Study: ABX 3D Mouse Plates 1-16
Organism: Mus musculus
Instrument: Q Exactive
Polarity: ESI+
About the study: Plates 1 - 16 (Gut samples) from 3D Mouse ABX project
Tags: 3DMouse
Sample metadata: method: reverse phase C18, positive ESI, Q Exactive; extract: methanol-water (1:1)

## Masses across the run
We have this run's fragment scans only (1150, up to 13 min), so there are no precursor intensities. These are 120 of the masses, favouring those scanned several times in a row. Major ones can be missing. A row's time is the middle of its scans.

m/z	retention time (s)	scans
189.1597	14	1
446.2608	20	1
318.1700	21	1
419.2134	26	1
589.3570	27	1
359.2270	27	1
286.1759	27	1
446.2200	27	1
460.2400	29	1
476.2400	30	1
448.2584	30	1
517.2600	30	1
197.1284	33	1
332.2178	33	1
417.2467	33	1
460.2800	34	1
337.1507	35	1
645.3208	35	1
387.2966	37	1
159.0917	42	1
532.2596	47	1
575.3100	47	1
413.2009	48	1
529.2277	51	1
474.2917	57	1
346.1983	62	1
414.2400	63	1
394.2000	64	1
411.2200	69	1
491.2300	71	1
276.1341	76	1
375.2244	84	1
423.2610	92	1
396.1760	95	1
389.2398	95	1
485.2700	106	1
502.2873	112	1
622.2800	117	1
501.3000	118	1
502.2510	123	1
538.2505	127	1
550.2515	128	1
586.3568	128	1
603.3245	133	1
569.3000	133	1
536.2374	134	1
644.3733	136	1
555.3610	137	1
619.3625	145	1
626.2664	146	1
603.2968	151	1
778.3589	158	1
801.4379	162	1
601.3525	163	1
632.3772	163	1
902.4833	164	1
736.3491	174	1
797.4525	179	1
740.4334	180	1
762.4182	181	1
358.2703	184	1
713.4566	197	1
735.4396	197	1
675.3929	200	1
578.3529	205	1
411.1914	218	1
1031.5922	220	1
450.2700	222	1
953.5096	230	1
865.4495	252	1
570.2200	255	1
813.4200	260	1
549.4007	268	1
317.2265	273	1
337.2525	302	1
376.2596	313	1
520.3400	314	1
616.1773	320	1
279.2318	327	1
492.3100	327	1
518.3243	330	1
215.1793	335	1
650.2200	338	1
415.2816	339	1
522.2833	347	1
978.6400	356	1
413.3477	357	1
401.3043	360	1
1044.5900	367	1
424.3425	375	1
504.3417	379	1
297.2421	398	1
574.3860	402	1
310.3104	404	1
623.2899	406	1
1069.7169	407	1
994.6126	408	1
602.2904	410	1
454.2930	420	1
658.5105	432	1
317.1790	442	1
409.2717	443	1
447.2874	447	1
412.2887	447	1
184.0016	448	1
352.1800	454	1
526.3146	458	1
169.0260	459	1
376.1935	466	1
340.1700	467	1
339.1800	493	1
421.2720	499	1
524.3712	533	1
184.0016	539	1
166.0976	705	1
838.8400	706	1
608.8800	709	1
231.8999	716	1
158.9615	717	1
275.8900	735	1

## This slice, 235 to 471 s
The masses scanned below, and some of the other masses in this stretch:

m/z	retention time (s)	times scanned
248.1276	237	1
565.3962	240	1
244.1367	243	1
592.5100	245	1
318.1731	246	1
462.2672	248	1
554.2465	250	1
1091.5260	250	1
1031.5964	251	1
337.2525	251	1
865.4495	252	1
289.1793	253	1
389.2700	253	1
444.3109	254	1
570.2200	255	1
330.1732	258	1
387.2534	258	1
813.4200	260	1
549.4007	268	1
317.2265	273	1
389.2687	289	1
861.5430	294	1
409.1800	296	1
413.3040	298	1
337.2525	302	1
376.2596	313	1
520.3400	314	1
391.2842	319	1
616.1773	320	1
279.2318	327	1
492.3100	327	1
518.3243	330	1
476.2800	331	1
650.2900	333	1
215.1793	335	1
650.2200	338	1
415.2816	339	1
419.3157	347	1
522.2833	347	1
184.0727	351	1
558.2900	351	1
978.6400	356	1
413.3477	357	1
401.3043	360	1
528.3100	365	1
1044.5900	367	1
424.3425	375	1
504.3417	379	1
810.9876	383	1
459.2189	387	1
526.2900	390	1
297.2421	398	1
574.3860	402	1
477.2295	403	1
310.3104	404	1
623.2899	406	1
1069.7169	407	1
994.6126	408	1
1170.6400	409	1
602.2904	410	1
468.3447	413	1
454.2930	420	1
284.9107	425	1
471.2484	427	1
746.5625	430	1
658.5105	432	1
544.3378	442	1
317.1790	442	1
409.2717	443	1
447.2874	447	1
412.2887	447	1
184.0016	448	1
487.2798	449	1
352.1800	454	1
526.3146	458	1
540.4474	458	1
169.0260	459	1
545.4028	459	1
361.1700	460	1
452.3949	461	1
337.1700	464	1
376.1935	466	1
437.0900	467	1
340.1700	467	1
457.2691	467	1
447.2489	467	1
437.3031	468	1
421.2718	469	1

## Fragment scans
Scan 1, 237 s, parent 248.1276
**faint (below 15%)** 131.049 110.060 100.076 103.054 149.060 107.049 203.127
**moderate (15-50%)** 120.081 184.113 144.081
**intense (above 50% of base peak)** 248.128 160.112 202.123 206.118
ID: Likely formula C14H17NO3 ([M+H]+, ion C14H18NO3+). Estimated probability 0.99.
Structure candidates for C14H17NO3 [M+H]+, most likely first:
- 2-(4-oxopent-2-en-2-ylamino)-3-phenylpropanoic acid, CC(=O)C=C(C)NC(Cc1ccccc1)C(=O)O, p=44%
- none of these, p=56%
Annotated peaks:
- 100.076 C5H10NO+ (C9H8O2 lost)
- 103.054 C8H7+ (C6H11NO3 lost)
- 107.049 C7H7O+ (C7H11NO2 lost)
- 110.060 C6H8NO+ (C8H10O2 lost)
- 120.081 C8H10N+ (C6H8O3 lost)
- 131.049 C9H7O+ (C5H11NO2 lost)
- 144.081 C10H10N+ (C4H8O3 lost)
- 149.060 C9H9O2+ (C5H9NO lost)
- 160.112 C11H14N+ (C3H4O3 lost)
- 184.113 C13H14N+ (CH2O2 + H2O lost)
- 202.123 C13H16NO+ (CH2O2 lost)
- 206.118 C12H16NO2+ (C2H2O lost)
- 248.128 C14H18NO3+ precursor

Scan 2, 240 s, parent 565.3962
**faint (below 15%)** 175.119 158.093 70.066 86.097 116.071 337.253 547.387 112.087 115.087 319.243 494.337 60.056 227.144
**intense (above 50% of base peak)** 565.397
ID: [M+H]+ of C30H52N4O6: Arg-CA, CC(CCC(=O)NC(CCCNC(=N)N)C(=O)O)C1CCC2C3C(O)CC4CC(O)CCC4(C)C3CC(O)C12C, or an isomer much like it. Estimated probability 0.96.
Structure candidates for C30H52N4O6 [M+H]+, most likely first:
- Arg-CA, CC(CCC(=O)NC(CCCNC(=N)N)C(=O)O)C1CCC2C3C(O)CC4CC(O)CCC4(C)C3CC(O)C12C, p=17%
- none of these, p=83%
Annotated peaks:
- 70.066 C4H8N+
- 86.097 C5H12N+
- 112.087 C5H10N3+
- 115.087 C5H11N2O+
- 116.071 C5H10NO2+
- 158.093 C6H12N3O2+
- 175.119 C6H15N4O2+
- 227.144 C16H19O+
- 494.337 C30H44N3O3+
- 547.387 C30H51N4O5+ (H2O lost)
- 565.397 C30H53N4O6+ precursor

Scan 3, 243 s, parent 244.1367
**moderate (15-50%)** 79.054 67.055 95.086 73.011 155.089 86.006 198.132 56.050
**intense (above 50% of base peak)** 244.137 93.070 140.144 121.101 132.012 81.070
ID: Composition C12H22NO2S+; not identified further. Estimated probability 0.98.
Annotated peaks:
- 56.050 C3H6N+ (C9H16O2S lost)
- 67.055 C5H7+ (C7H15NO2S lost)
- 73.011 C3H5S+ (C9H17NO2 lost)
- 79.054 C6H7+ (C6H15NO2S lost)
- 81.070 C6H9+ (C6H13NO2S lost)
- 86.006 C3H4NS+ (C9H18O2 lost)
- 93.070 C7H9+ (C5H13NO2S lost)
- 95.086 C7H11+ (C5H11NO2S lost)
- 121.101 C9H13+ (C3H9NO2S lost)
- 132.012 C4H6NO2S+ (C8H16 lost)
- 140.144 C9H18N+ (C3H4O2S lost)
- 155.089 C9H15S+ (C3H7NO2 lost)
- 198.132 C11H20NS+ (CH2O2 lost)
- 244.137 C12H22NO2S+ precursor

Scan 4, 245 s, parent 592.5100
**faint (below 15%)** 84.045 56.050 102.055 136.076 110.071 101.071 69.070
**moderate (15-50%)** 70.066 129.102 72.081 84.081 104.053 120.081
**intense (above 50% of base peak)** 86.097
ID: Fragments with one fitting formula: 136.076 C8H10NO+, 120.081 C8H10N+, 110.071 C5H8N3+, 102.055 C4H8NO2+, 86.097 C5H12N+, 84.081 C5H10N+, 84.045 C4H6NO+, 72.081 C4H10N+, 70.066 C4H8N+, 56.050 C3H6N+.

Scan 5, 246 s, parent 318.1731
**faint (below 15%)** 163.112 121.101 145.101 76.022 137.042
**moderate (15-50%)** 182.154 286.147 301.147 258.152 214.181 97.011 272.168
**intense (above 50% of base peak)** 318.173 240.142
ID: Likely formula C15H27NO4S ([M+H]+, ion C15H28NO4S+). Estimated probability 0.85.
Structure candidates for C15H27NO4S [M+H]+, most likely first:
- COC(=O)CCCCCCCCCC1NC(C(=O)O)CS1 (in silico), p=19%
- O=C(O)CCCCCCCCCCC1NC(C(=O)O)CS1 (in silico), p=3%
- none of these, p=78%
Annotated peaks:
- 76.022 C2H6NS+
- 97.011 C5H5S+
- 121.101 C9H13+ (C6H15NO4S lost)
- 137.042 C8H9S+
- 145.101 C11H13+
- 163.112 C11H15O+
- 182.154 C11H20NO+ (C4H8O3S lost)
- 214.181 C12H24NO2+ (C3H4O2S lost)
- 240.142 C13H22NOS+ (C2H6O3 lost)
- 258.152 C13H24NO2S+ (C2H4O2 lost)
- 272.168 C14H26NO2S+ (CH2O2 lost)
- 286.147 C14H24NO3S+ (CH4O lost)
- 301.147 C15H25O4S+ (NH3 lost)
- 318.173 C15H28NO4S+ precursor

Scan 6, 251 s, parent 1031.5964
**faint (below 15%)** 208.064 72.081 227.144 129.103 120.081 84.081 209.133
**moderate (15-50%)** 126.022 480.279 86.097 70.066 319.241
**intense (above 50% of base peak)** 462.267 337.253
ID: Composition C52H91N2O14S2+; not identified further. Estimated probability 1.00.
Annotated peaks:
- 70.066 C4H8N+
- 72.081 C4H10N+
- 84.081 C5H10N+
- 86.097 C5H12N+
- 120.081 C8H10N+
- 126.022 C2H8NO3S+
- 208.064 C7H14NO4S+
- 227.144 C16H19O+
- 462.267 C26H40NO4S+
- 480.279 C26H42NO5S+

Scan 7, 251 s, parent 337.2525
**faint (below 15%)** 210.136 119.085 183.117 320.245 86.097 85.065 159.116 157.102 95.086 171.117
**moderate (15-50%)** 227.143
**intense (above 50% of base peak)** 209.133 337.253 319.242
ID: Ion formula probably C24H33O+. Estimated probability 0.84.
Annotated peaks:
- 85.065 C5H9O+
- 95.086 C7H11+
- 119.085 C9H11+
- 157.102 C12H13+ (C12H20O lost)
- 159.116 C12H15+ (C12H18O lost)
- 171.117 C13H15+ (C11H18O lost)
- 183.117 C14H15+ (C10H18O lost)
- 209.133 C16H17+ (C8H16O lost)
- 227.143 C16H19O+ (C8H14 lost)
- 319.242 C24H31+ (H2O lost)
- 337.253 C24H33O+ precursor

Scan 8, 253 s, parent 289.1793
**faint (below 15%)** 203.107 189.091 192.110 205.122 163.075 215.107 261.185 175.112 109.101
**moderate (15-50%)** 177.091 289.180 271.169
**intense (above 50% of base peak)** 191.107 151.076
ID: Composition C18H25O3+; not identified further. Estimated probability 0.99.
Annotated peaks:
- 109.101 C8H13+ (C10H12O3 lost)
- 151.076 C9H11O2+ (C9H14O lost)
- 163.075 C10H11O2+ (C8H14O lost)
- 175.112 C12H15O+ (C6H10O2 lost)
- 177.091 C11H13O2+ (C7H12O lost)
- 189.091 C12H13O2+ (C6H12O lost)
- 191.107 C12H15O2+ (C6H10O lost)
- 203.107 C13H15O2+ (C5H10O lost)
- 205.122 C13H17O2+ (C5H8O lost)
- 215.107 C14H15O2+ (C4H10O lost)
- 261.185 C17H25O2+ (CO lost)
- 271.169 C18H23O2+ (H2O lost)
- 289.180 C18H25O3+ precursor

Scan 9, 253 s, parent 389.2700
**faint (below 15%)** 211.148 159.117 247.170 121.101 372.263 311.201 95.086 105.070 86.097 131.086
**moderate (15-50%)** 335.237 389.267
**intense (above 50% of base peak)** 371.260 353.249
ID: Composition C24H37O4+; not identified further. Estimated probability 1.00.
Structure candidates, most likely first:
- 9(11),(5beta)-Cholenic acid-3alpha-ol-12-one, CC(CCC(=O)O)C1CCC2C3CCC4CC(O)CCC4(C)C3=CC(=O)C12C as [M+H]+, p=6%
- 3beta,7alpha,12alpha-Trihydroxychol-5-en-24-oic Acid, CC(CCC(=O)O)C1CCC2C3C(O)C=C4CC(O)CCC4(C)C3CC(O)C12C as [M+H-H2O]+, p=5%
- none of these, p=89%
Annotated peaks:
- 95.086 C7H11+
- 105.070 C8H9+
- 121.101 C9H13+
- 131.086 C10H11+
- 159.117 C12H15+
- 211.148 C16H19+ (C8H18O4 lost)
- 247.170 C16H23O2+ (C8H14O2 lost)
- 311.201 C21H27O2+
- 335.237 C24H31O+ (3 H2O lost)
- 353.249 C24H33O2+ (2 H2O lost)
- 371.260 C24H35O3+ (H2O lost)
- 389.267 C24H37O4+ precursor

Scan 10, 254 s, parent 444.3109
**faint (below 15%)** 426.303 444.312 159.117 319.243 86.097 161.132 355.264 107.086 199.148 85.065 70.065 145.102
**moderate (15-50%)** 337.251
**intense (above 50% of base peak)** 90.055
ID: Composition C27H42NO4+; not identified further. Estimated probability 1.00.
Annotated peaks:
- 86.097 C5H12N+
- 90.055 C3H8NO2+
- 159.117 C12H15+
- 319.243 C24H31+
- 444.312 C27H42NO4+ precursor

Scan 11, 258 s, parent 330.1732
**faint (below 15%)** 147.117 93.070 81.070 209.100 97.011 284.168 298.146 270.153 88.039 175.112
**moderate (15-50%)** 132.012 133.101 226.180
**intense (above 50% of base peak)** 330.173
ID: Ion formula probably C16H28NO4S+. Estimated probability 0.75.
Structure candidates for C16H27NO4S [M+H]+, most likely first:
- COC(=O)CCCCCCC=CCCC1NC(C(=O)O)CS1 (in silico), p=11%
- none of these, p=89%
Annotated peaks:
- 81.070 C6H9+
- 88.039 C3H6NO2+
- 93.070 C7H9+
- 97.011 C5H5S+
- 132.012 C4H6NO2S+ (C12H22O2 lost)
- 133.101 C10H13+ (C6H15NO4S lost)
- 147.117 C11H15+ (C5H13NO4S lost)
- 175.112 C12H15O+
- 209.100 C12H17OS+ (C4H11NO3 lost)
- 226.180 C13H24NO2+ (C3H4O2S lost)
- 270.153 C14H24NO2S+ (C2H4O2 lost)
- 284.168 C15H26NO2S+ (CH2O2 lost)
- 298.146 C15H24NO3S+ (CH4O lost)
- 330.173 C16H28NO4S+ precursor

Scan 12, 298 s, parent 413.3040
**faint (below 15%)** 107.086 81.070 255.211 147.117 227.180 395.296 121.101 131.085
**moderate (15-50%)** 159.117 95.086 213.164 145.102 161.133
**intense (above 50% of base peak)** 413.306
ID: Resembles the [M+H-2H2O]+ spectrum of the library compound (CC(CCC(O)C(C)C(=O)O)C1CCC2C3C(O)CC4CC(O)CCC4(C)C3CCC12C, m/z 415.3207); the precursor differs by -H2. (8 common, 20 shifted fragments) That gives C27H41O3+. The scaffold is a hypothesis.
Annotated peaks:
- 95.086 C7H11+
- 107.086 C8H11+
- 121.101 C9H13+
- 131.085 C10H11+
- 145.102 C11H13+
- 147.117 C11H15+
- 159.117 C12H15+
- 161.133 C12H17+
- 213.164 C16H21+
- 227.180 C17H23+ (C10H18O3 lost)
- 255.211 C19H27+ (C8H14O3 lost)
- 395.296 C27H39O2+ (H2O lost)
- 413.306 C27H41O3+ precursor

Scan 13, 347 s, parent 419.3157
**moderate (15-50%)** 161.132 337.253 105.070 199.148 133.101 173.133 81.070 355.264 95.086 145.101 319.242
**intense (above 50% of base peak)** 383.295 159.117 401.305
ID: Composition C26H43O4+; not identified further. Estimated probability 1.00. Class: Steroids and steroid derivatives.
Annotated peaks:
- 81.070 C6H9+
- 95.086 C7H11+
- 105.070 C8H9+
- 133.101 C10H13+
- 145.101 C11H13+
- 159.117 C12H15+
- 161.132 C12H17+
- 173.133 C13H17+
- 199.148 C15H19+
- 319.242 C24H31+
- 337.253 C24H33O+
- 355.264 C24H35O2+
- 383.295 C26H39O2+ (2 H2O lost)
- 401.305 C26H41O3+ (H2O lost)

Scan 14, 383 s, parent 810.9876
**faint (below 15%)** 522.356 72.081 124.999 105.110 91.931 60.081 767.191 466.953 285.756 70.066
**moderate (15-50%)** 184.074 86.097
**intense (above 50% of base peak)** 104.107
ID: Fragments with one fitting formula: 104.107 C5H14NO+, 86.097 C5H12N+.

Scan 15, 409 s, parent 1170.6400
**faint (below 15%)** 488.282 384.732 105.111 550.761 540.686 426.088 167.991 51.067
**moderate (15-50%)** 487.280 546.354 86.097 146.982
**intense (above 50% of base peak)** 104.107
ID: Fragments with one fitting formula: 104.107 C5H14NO+, 86.097 C5H12N+.

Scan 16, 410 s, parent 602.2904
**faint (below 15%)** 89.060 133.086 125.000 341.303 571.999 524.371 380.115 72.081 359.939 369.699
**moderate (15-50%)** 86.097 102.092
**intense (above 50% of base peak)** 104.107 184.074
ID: Fragments with one fitting formula: 104.107 C5H14NO+, 102.092 C5H12NO+, 89.060 C4H9O2+, 86.097 C5H12N+, 72.081 C4H10N+.

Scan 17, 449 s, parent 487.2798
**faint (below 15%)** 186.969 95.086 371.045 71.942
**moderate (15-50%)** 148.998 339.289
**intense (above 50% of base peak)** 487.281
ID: Likely formula C23H45O7P ([M+Na]+, ion C23H45NaO7P+). Estimated probability 0.92.
Structure candidates for C23H45O7P [M+Na]+, most likely first:
- CCCCCCCCC=CCCCCCCCC(=O)OCC(O)COP(=O)(OC)OC, p=21%
- CCCCCCCCC=CCCCCCCCC(=O)OCC(O)COP(=O)(O)OCC, p=19%
- CCCCCCCCC=CCCCCCCCC(=O)OC(CO)COP(=O)(OC)OC (in silico), p=3%
- none of these, p=57%
Annotated peaks:
- 95.086 C7H11+
- 148.998 C2H7NaO4P+
- 339.289 C21H39O3+ (C2H6NaO4P lost)
- 487.281 C23H45NaO7P+ precursor

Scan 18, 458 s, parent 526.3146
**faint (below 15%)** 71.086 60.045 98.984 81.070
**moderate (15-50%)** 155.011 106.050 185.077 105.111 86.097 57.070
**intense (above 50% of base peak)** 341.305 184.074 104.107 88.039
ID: A weak lead: LPS 18:0, C24H48NO9P, [M+H]+. Estimated probability 0.91.
Annotated peaks:
- 57.070 C4H9+
- 60.045 C2H6NO+
- 71.086 C5H11+
- 81.070 C6H9+
- 86.097 C5H12N+
- 88.039 C3H6NO2+
- 98.984 H4O4P+
- 104.107 C5H14NO+
- 106.050 C3H8NO3+
- 155.011 C3H8O5P+
- 184.074 C5H15NO4P+
- 341.305 C21H41O3+ (C3H8NO6P lost)

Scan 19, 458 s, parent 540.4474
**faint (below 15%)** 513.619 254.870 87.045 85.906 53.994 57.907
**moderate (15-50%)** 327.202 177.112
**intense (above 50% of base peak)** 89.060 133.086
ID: [M+NH4]+ of C28H58O8; a weak lead is CCCCCCCCCCCCCCOCCOCCOCCOCCOCCOCCOCCO or something close to it. Estimated probability 0.61.
Annotated peaks:
- 327.202 C14H31O8+

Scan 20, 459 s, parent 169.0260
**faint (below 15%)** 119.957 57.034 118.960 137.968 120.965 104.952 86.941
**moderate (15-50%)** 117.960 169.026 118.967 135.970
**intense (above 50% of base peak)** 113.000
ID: Likely formula C4H9O5P ([M+H]+, ion C4H10O5P+). Estimated probability 0.84. Class: Organic phosphoric acids and derivatives. This scan alone may not settle the call.
Structure candidates for C4H9O5P [M+H]+, most likely first:
- methyl oxiran-2-ylmethyl hydrogen phosphate, COP(=O)(O)OCC1CO1, p=12%
- COP1(=O)OCC(O)CO1, p=3%
- none of these, p=85%
Annotated peaks:
- 57.034 C3H5O+ (CH5O4P lost)
- 113.000 CH6O4P+ (C3H4O lost)
- 169.026 C4H10O5P+ precursor

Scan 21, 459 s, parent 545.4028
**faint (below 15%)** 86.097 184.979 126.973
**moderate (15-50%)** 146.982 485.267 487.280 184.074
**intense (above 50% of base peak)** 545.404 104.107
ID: Comes out with scan 19, and the two masses fit one molecule, C28H58O8, as [M+NH4]+ there and [M+Na]+ here. Going by this scan only: Fragments with one fitting formula: 104.107 C5H14NO+, 86.097 C5H12N+.

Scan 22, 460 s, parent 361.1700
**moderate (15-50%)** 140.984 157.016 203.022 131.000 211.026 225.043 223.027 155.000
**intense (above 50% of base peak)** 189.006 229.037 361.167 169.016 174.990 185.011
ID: Reads as nickel adduct ion (NiC17H35O2S+). Estimated probability 0.69.

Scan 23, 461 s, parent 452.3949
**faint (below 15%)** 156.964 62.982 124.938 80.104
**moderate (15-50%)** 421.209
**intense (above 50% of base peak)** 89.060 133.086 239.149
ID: Likely formula C24H50O6 ([M+NH4]+, ion C24H54NO6+). Estimated probability 0.77.
Structure candidates for C24H50O6 [M+NH4]+, most likely first:
- CCCCCCCCCCCCCCOCCOCCOCCOCCOCCO, p=47%
- none of these, p=53%
Annotated peaks:
- 239.149 C10H23O6+

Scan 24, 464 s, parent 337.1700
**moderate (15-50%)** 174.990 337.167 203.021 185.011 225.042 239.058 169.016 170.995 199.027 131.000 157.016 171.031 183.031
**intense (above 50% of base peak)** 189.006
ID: Reads as nickel adduct ion (NiC15H35O2S+). Estimated probability 0.66.

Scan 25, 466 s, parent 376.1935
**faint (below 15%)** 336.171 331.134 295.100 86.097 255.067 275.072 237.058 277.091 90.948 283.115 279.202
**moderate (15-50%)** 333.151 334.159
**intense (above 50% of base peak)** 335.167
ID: Candidate ion formulas, none certain: C21H30NO3S+ 0.14.

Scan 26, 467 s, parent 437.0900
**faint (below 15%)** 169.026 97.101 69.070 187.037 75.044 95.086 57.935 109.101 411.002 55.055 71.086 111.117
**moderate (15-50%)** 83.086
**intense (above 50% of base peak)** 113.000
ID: Candidate ion formulas, none certain: C14H22NaO14+ 0.23. Fragments with one fitting formula: 97.101 C7H13+, 95.086 C7H11+, 83.086 C6H11+, 75.044 C3H7O2+, 69.070 C5H9+.

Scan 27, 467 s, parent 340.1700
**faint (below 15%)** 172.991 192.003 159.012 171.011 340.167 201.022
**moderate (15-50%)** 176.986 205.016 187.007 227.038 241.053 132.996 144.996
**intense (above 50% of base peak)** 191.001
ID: No confident match or formula.

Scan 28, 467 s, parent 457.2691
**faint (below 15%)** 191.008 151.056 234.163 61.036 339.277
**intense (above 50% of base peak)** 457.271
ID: Ion formula probably C22H43NaO6P+. This scan alone may not settle the call.

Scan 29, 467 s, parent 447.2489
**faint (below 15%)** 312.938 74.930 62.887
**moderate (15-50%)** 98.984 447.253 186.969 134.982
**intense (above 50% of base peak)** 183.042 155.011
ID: [M+Na]+ of C20H41O7P; a weak lead is CCCCCCCCCCCCCCCC(=O)OCC(O)COP(=O)(O)OC or something close to it. This scan alone may not settle the call. Estimated probability 0.55.
Annotated peaks:
- 134.982 CH5NaO4P+
- 447.253 C20H41NaO7P+ precursor

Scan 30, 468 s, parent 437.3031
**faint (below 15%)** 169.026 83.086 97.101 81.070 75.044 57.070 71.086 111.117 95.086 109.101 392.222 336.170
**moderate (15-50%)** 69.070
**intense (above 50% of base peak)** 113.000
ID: Likely formula C22H45O6P ([M+H]+, ion C22H46O6P+). Estimated probability 0.81.
Structure candidates for C22H45O6P [M+H]+, most likely first:
- CCCCCCCCC=CCCCCCCCCOCC(O)COP(=O)(O)OC (in silico), p=18%
- none of these, p=82%
Annotated peaks:
- 57.070 C4H9+
- 69.070 C5H9+
- 71.086 C5H11+
- 75.044 C3H7O2+
- 81.070 C6H9+
- 83.086 C6H11+
- 97.101 C7H13+
- 113.000 CH6O4P+
- 169.026 C4H10O5P+

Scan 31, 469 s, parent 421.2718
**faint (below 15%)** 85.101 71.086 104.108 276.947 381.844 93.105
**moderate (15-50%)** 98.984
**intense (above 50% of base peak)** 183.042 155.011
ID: Ion formula probably C21H42O6P+. Estimated probability 0.58.
Annotated peaks:
- 98.984 H4O4P+
- 155.011 C3H8O5P+
- 183.042 C5H12O5P+

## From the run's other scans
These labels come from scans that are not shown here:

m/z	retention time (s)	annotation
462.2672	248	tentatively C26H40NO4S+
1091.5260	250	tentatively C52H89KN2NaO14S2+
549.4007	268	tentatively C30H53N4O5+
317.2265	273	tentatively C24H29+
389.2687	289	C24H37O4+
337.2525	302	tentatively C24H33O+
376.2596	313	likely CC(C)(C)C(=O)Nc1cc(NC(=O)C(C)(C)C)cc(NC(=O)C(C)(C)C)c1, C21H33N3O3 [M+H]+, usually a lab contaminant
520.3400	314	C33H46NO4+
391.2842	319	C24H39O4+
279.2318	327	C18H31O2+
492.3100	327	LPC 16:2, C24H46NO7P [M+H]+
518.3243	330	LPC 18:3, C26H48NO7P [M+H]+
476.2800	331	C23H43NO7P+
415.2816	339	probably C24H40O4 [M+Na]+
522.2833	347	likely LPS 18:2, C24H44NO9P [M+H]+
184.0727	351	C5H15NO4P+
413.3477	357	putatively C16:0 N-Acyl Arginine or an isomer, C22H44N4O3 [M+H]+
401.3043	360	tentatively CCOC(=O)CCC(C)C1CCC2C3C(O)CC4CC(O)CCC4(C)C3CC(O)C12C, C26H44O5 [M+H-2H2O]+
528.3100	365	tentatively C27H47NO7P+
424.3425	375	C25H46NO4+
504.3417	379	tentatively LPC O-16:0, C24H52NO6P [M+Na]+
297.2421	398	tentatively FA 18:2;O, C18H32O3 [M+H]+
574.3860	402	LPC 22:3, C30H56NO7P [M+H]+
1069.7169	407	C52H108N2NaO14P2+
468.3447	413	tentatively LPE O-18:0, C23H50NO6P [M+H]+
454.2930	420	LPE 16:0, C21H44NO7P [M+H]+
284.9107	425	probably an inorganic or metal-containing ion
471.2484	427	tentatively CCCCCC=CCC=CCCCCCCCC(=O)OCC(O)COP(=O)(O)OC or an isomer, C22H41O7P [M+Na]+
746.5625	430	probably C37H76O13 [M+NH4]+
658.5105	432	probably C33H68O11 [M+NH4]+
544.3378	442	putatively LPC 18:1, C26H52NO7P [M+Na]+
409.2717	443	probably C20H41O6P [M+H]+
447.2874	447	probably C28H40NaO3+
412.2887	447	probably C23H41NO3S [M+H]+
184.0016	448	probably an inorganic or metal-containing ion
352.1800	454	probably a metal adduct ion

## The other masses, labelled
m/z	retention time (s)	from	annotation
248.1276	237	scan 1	probably C14H17NO3 [M+H]+
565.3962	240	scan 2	Arg-CA or an isomer, C30H52N4O6 [M+H]+
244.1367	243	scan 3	C12H22NO2S+
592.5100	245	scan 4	unknown
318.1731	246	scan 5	probably C15H27NO4S [M+H]+
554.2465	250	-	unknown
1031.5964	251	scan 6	C52H91N2O14S2+
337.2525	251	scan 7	tentatively C24H33O+
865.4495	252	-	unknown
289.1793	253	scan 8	C18H25O3+
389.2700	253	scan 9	C24H37O4+
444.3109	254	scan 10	C27H42NO4+
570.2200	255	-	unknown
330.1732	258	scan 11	tentatively C16H28NO4S+
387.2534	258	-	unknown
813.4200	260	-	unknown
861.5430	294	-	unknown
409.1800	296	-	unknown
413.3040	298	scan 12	C27H41O3+
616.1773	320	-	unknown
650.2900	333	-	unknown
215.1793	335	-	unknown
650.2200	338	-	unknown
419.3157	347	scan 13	C26H43O4+
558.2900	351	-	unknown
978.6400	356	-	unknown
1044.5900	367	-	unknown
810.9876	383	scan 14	unknown
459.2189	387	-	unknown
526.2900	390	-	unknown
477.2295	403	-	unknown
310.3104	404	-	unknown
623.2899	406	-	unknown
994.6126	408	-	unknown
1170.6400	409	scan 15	unknown
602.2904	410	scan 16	unknown
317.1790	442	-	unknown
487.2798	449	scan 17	probably C23H45O7P [M+Na]+
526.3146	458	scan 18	tentatively LPS 18:0, C24H48NO9P [M+H]+
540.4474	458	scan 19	tentatively CCCCCCCCCCCCCCOCCOCCOCCOCCOCCOCCOCCO or an isomer, C28H58O8 [M+NH4]+, usually a lab contaminant
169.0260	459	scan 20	probably C4H9O5P [M+H]+
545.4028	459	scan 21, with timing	probably [M+Na]+ of the molecule that gives 540.4474 (tentatively CCCCCCCCCCCCCCOCCOCCOCCOCCOCCOCCOCCO or an isomer), usually a lab contaminant
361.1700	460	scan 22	probably a nickel adduct ion
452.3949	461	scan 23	probably C24H50O6 [M+NH4]+
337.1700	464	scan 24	probably a nickel adduct ion
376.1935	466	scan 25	unknown
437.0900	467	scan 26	unknown
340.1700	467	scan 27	unknown
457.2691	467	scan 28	tentatively C22H43NaO6P+
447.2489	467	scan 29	tentatively CCCCCCCCCCCCCCCC(=O)OCC(O)COP(=O)(O)OC or an isomer, C20H41O7P [M+Na]+
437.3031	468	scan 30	probably C22H45O6P [M+H]+
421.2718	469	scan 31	tentatively C21H42O6P+

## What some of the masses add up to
- At 458 s, 2 masses probably come from one molecule, tentatively CCCCCCCCCCCCCCOCCOCCOCCOCCOCCOCCOCCO or an isomer (C28H58O8), usually a lab contaminant: 540.4474 [M+NH4]+ and 545.4028 [M+Na]+.